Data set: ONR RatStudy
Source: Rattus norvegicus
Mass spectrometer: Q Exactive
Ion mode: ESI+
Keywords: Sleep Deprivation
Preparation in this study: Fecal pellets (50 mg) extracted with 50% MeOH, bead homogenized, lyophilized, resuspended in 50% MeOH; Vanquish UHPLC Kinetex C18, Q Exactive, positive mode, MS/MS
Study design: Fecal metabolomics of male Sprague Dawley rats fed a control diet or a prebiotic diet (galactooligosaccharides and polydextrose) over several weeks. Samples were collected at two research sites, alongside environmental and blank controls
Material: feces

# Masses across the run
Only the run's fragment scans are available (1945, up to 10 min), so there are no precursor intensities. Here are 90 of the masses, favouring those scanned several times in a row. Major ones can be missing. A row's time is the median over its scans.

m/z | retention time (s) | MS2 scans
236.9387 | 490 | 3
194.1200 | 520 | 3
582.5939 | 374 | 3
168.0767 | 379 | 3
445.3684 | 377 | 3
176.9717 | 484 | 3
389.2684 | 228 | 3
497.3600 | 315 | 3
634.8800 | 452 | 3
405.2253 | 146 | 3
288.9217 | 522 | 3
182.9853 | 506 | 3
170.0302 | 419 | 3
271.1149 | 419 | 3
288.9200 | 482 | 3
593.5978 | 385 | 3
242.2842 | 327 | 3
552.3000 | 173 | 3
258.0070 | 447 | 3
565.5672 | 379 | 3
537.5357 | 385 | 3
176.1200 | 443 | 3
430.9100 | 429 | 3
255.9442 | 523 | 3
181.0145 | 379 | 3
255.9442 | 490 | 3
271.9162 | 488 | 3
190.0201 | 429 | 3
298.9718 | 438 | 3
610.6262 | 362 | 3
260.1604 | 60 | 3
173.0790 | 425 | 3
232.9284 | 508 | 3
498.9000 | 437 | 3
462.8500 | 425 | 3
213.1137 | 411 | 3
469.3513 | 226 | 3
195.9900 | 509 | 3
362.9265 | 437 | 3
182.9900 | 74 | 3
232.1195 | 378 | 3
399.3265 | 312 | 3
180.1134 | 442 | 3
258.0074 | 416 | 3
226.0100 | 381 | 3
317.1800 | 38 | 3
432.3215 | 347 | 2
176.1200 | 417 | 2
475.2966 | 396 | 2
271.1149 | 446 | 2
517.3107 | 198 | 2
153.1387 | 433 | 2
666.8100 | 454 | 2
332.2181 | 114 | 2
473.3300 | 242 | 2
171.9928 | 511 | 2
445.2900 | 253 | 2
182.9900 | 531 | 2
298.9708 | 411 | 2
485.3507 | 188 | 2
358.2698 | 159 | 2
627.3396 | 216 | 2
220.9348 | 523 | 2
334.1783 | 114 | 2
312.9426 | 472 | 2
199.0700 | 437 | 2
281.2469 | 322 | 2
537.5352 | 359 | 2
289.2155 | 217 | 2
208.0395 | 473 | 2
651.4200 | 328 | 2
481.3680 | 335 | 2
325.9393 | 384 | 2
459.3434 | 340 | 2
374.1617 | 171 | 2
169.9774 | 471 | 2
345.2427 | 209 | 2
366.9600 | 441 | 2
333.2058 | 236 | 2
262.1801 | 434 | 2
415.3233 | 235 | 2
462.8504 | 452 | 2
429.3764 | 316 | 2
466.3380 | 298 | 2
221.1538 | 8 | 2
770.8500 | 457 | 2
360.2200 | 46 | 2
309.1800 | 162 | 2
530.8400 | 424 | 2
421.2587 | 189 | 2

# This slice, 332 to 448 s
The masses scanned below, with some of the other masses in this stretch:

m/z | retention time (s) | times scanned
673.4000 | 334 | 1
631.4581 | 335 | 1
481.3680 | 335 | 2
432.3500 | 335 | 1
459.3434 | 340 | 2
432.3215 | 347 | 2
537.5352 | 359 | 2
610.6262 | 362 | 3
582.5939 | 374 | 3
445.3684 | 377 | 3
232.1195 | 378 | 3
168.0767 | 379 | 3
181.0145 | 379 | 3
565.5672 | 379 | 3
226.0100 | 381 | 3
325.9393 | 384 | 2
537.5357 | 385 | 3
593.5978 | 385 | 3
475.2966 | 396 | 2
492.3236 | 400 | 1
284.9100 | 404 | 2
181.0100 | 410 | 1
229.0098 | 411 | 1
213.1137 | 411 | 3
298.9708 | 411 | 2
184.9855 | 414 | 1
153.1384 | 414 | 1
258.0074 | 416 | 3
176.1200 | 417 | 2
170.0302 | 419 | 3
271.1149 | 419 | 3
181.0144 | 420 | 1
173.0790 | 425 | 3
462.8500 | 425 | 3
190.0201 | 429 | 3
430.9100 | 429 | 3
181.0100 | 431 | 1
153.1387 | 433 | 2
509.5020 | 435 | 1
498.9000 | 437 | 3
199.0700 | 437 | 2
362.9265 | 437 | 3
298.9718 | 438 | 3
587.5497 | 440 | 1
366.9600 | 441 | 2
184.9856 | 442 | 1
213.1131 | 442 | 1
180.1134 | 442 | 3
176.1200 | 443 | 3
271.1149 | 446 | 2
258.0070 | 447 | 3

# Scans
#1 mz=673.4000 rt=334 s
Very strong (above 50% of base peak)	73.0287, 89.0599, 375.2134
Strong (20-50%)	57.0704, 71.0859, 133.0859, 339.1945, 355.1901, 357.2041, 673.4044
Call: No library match. Tentative formulas, best first: C35H63O8P2+ 0.11. Fragments with one fitting formula: 89.0599 C4H9O2+, 73.0287 C3H5O2+, 71.0859 C5H11+, 57.0704 C4H9+. Commonly read as 89.0599 (polyethylene glycol unit), though other structures fit.

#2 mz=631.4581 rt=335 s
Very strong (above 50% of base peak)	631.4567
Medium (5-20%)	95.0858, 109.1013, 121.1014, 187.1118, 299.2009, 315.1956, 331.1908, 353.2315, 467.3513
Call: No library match. No formula scored well. Fragments with one fitting formula: 121.1014 C9H13+, 109.1013 C8H13+, 95.0858 C7H11+.

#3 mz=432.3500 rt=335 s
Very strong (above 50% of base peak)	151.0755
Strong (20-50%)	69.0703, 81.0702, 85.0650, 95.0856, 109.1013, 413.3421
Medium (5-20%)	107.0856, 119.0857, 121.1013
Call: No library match. Tentative formulas, best first: C24H50NO3S+ 0.31; C27H46NO3+ 0.17. Fragments with one fitting formula: 121.1013 C9H13+, 119.0857 C9H11+, 109.1013 C8H13+, 107.0856 C8H11+, 95.0856 C7H11+, 81.0702 C6H9+, 69.0703 C5H9+.

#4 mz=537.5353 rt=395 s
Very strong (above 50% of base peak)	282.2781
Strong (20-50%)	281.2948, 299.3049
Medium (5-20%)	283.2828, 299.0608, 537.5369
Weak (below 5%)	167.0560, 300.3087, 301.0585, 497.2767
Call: Tentatively N-[2-(hexadecanoylamino)ethyl]hexadecanamide, CCCCCCCCCCCCCCCC(=O)NCCNC(=O)CCCCCCCCCCCCCCC or a related isomer (C34H68N2O2, [M+H]+).
Assigned peaks: 281.2948 C18H37N2+ | 282.2781 C18H36NO+ | 299.3049 C18H39N2O+ | 537.5369 precursor

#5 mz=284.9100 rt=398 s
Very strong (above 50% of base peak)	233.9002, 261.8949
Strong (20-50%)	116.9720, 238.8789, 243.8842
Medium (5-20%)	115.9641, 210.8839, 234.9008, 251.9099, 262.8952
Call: Reads as inorganic or metal-containing ion.

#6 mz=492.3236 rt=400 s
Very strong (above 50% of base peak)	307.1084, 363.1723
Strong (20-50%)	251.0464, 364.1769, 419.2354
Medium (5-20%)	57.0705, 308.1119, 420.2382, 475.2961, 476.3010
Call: Tentatively bis(2,4-ditert-butylphenyl) hydrogen phosphate, CC(C)(C)c1ccc(OP(=O)(O)Oc2ccc(C(C)(C)C)cc2C(C)(C)C)c(C(C)(C)C)c1 (C28H43O4P, [M+NH4]+).
Chance of each structure for C28H43O4P [M+NH4]+: 0.64 bis(2,4-ditert-butylphenyl) hydrogen phosphate, CC(C)(C)c1ccc(OP(=O)(O)Oc2ccc(C(C)(C)C)cc2C(C)(C)C)c(C(C)(C)C)c1 | 0.04 bis(2,6-ditert-butylphenyl) hydrogen phosphate, CC(C)(C)c1cccc(C(C)(C)C)c1OP(=O)(O)Oc1c(C(C)(C)C)cccc1C(C)(C)C | 0.03 bis(3,5-ditert-butylphenyl) hydrogen phosphate, CC(C)(C)c1cc(OP(=O)(O)Oc2cc(C(C)(C)C)cc(C(C)(C)C)c2)cc(C(C)(C)C)c1 | 0.29 not listed
Assigned peaks: 57.0705 C4H9+ | 251.0464 C12H12O4P+ | 307.1084 C16H20O4P+ | 363.1723 C20H28O4P+ | 419.2354 C24H36O4P+ | 475.2961 C28H44O4P+

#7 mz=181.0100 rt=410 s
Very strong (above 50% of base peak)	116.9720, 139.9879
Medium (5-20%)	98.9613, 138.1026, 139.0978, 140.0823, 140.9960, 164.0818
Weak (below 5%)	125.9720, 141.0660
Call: Reads as inorganic or metal-containing ion. A better scan would help confirm this.

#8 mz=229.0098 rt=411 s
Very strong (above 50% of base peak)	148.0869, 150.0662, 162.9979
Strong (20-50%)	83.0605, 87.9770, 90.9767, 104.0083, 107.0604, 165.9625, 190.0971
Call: Reads as inorganic or metal-containing ion. A better scan would help confirm this.

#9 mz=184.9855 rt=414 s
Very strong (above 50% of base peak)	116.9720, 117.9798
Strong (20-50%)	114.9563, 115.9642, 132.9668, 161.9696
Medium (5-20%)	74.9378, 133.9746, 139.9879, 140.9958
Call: Reads as inorganic or metal-containing ion.

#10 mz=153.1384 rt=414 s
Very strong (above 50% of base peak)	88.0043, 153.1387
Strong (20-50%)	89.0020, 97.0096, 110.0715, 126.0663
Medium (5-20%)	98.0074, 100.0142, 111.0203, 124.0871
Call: Best ion formula, uncertain: C9H17N2+. Another ion of the same compound would help confirm this. Much of the strong signal is not assigned to this ion.

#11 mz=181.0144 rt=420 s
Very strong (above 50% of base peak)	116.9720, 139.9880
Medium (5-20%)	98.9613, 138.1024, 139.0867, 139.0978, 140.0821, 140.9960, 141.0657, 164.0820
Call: Reads as nickel adduct ion (NiC6H9N3+).

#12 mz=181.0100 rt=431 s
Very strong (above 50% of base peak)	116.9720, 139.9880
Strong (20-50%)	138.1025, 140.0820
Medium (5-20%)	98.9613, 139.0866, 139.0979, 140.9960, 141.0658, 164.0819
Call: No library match. No formula scored well.

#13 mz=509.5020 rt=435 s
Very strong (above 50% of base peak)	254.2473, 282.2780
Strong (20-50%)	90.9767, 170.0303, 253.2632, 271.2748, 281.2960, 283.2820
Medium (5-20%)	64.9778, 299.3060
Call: Likely N-[2-(tetradecanoylamino)ethyl]hexadecanamide, CCCCCCCCCCCCCCCC(=O)NCCNC(=O)CCCCCCCCCCCCC or a close isomer (C32H64N2O2, [M+H]+).
Assigned peaks: 253.2632 C16H33N2+ | 254.2473 C16H32NO+ | 271.2748 C16H35N2O+ | 281.2960 C18H37N2+ | 282.2780 C18H36NO+ | 299.3060 C18H39N2O+

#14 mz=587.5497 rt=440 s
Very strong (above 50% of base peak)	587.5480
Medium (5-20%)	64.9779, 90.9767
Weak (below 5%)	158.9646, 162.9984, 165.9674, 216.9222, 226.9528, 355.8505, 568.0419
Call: Reads as inorganic or metal-containing ion.

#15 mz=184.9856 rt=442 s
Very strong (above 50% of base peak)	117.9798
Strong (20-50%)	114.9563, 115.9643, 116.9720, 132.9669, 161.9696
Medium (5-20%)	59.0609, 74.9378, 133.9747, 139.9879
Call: Reads as inorganic or metal-containing ion.

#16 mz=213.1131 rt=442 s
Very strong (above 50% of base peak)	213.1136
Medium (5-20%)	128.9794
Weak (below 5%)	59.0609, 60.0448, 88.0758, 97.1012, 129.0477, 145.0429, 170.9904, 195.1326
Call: Best ion formula, uncertain: C12H13N4+. Another ion of the same compound would help confirm this.

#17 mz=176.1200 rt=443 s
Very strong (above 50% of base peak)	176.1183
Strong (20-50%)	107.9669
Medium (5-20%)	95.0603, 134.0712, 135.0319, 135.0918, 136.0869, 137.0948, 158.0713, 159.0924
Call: Best ion formula, uncertain: C10H14N3+.
Assigned peaks: 95.0603 C5H7N2+ | 134.0712 C7H8N3+ | 135.0918 C8H11N2+ | 136.0869 C7H10N3+ | 137.0948 C7H11N3+• | 159.0924 C10H11N2+ | 176.1183 precursor

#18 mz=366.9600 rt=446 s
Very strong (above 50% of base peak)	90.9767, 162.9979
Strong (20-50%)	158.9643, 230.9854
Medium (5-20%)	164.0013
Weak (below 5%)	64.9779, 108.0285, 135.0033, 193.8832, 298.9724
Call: Reads as inorganic or metal-containing ion.

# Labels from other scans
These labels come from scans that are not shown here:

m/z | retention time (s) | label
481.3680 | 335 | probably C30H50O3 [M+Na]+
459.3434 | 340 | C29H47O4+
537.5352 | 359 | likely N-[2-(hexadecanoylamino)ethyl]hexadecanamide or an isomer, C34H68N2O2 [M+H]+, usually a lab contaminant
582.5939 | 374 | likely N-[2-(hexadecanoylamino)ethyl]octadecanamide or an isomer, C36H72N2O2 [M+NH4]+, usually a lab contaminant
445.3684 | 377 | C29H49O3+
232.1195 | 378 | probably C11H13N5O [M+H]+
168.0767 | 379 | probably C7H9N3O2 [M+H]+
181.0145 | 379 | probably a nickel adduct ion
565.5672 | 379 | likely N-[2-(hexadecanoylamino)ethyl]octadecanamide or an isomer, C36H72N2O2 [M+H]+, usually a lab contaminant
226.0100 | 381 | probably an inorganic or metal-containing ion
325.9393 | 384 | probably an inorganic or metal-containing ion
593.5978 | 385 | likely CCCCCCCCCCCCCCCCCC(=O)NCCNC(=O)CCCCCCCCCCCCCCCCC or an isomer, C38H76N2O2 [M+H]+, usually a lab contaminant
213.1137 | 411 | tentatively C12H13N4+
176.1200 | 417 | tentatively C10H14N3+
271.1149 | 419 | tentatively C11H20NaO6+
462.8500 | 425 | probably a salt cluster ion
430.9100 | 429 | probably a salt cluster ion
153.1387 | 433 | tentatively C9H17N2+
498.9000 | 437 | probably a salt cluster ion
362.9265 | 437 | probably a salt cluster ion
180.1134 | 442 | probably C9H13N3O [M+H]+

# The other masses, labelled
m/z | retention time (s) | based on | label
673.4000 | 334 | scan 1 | unknown
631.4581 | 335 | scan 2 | unknown
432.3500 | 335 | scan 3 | unknown
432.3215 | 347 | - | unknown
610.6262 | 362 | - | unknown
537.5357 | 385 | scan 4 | tentatively N-[2-(hexadecanoylamino)ethyl]hexadecanamide or an isomer, C34H68N2O2 [M+H]+, usually a lab contaminant
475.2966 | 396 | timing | probably [M+H]+ of the molecule that gives 492.3236 (C28H43O4P), usually a lab contaminant
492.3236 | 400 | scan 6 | tentatively bis(2,4-ditert-butylphenyl) hydrogen phosphate, C28H43O4P [M+NH4]+, usually a lab contaminant
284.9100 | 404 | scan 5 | probably an inorganic or metal-containing ion
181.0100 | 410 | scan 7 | probably an inorganic or metal-containing ion
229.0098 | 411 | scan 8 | probably an inorganic or metal-containing ion
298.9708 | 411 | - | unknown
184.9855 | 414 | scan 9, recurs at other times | probably an inorganic or metal-containing ion (perhaps background, or a peak's tail)
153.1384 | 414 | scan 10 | tentatively C9H17N2+ (the spectrum may be mixed)
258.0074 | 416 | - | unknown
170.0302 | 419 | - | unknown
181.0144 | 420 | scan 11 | probably a nickel adduct ion
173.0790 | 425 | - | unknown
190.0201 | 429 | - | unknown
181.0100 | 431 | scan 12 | unknown
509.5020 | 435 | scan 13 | likely N-[2-(tetradecanoylamino)ethyl]hexadecanamide or an isomer, C32H64N2O2 [M+H]+, usually a lab contaminant
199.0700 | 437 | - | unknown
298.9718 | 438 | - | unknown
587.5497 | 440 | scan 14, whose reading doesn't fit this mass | unknown
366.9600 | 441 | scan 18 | probably an inorganic or metal-containing ion
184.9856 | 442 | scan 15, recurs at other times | probably an inorganic or metal-containing ion (perhaps background, or a peak's tail)
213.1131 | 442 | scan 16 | tentatively C12H13N4+
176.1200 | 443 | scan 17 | tentatively C10H14N3+
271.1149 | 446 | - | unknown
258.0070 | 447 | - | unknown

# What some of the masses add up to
- At 400 s, 2 masses probably come from one molecule, tentatively bis(2,4-ditert-butylphenyl) hydrogen phosphate (C28H43O4P), usually a lab contaminant: 492.3236 [M+NH4]+ and 475.2966 [M+H]+.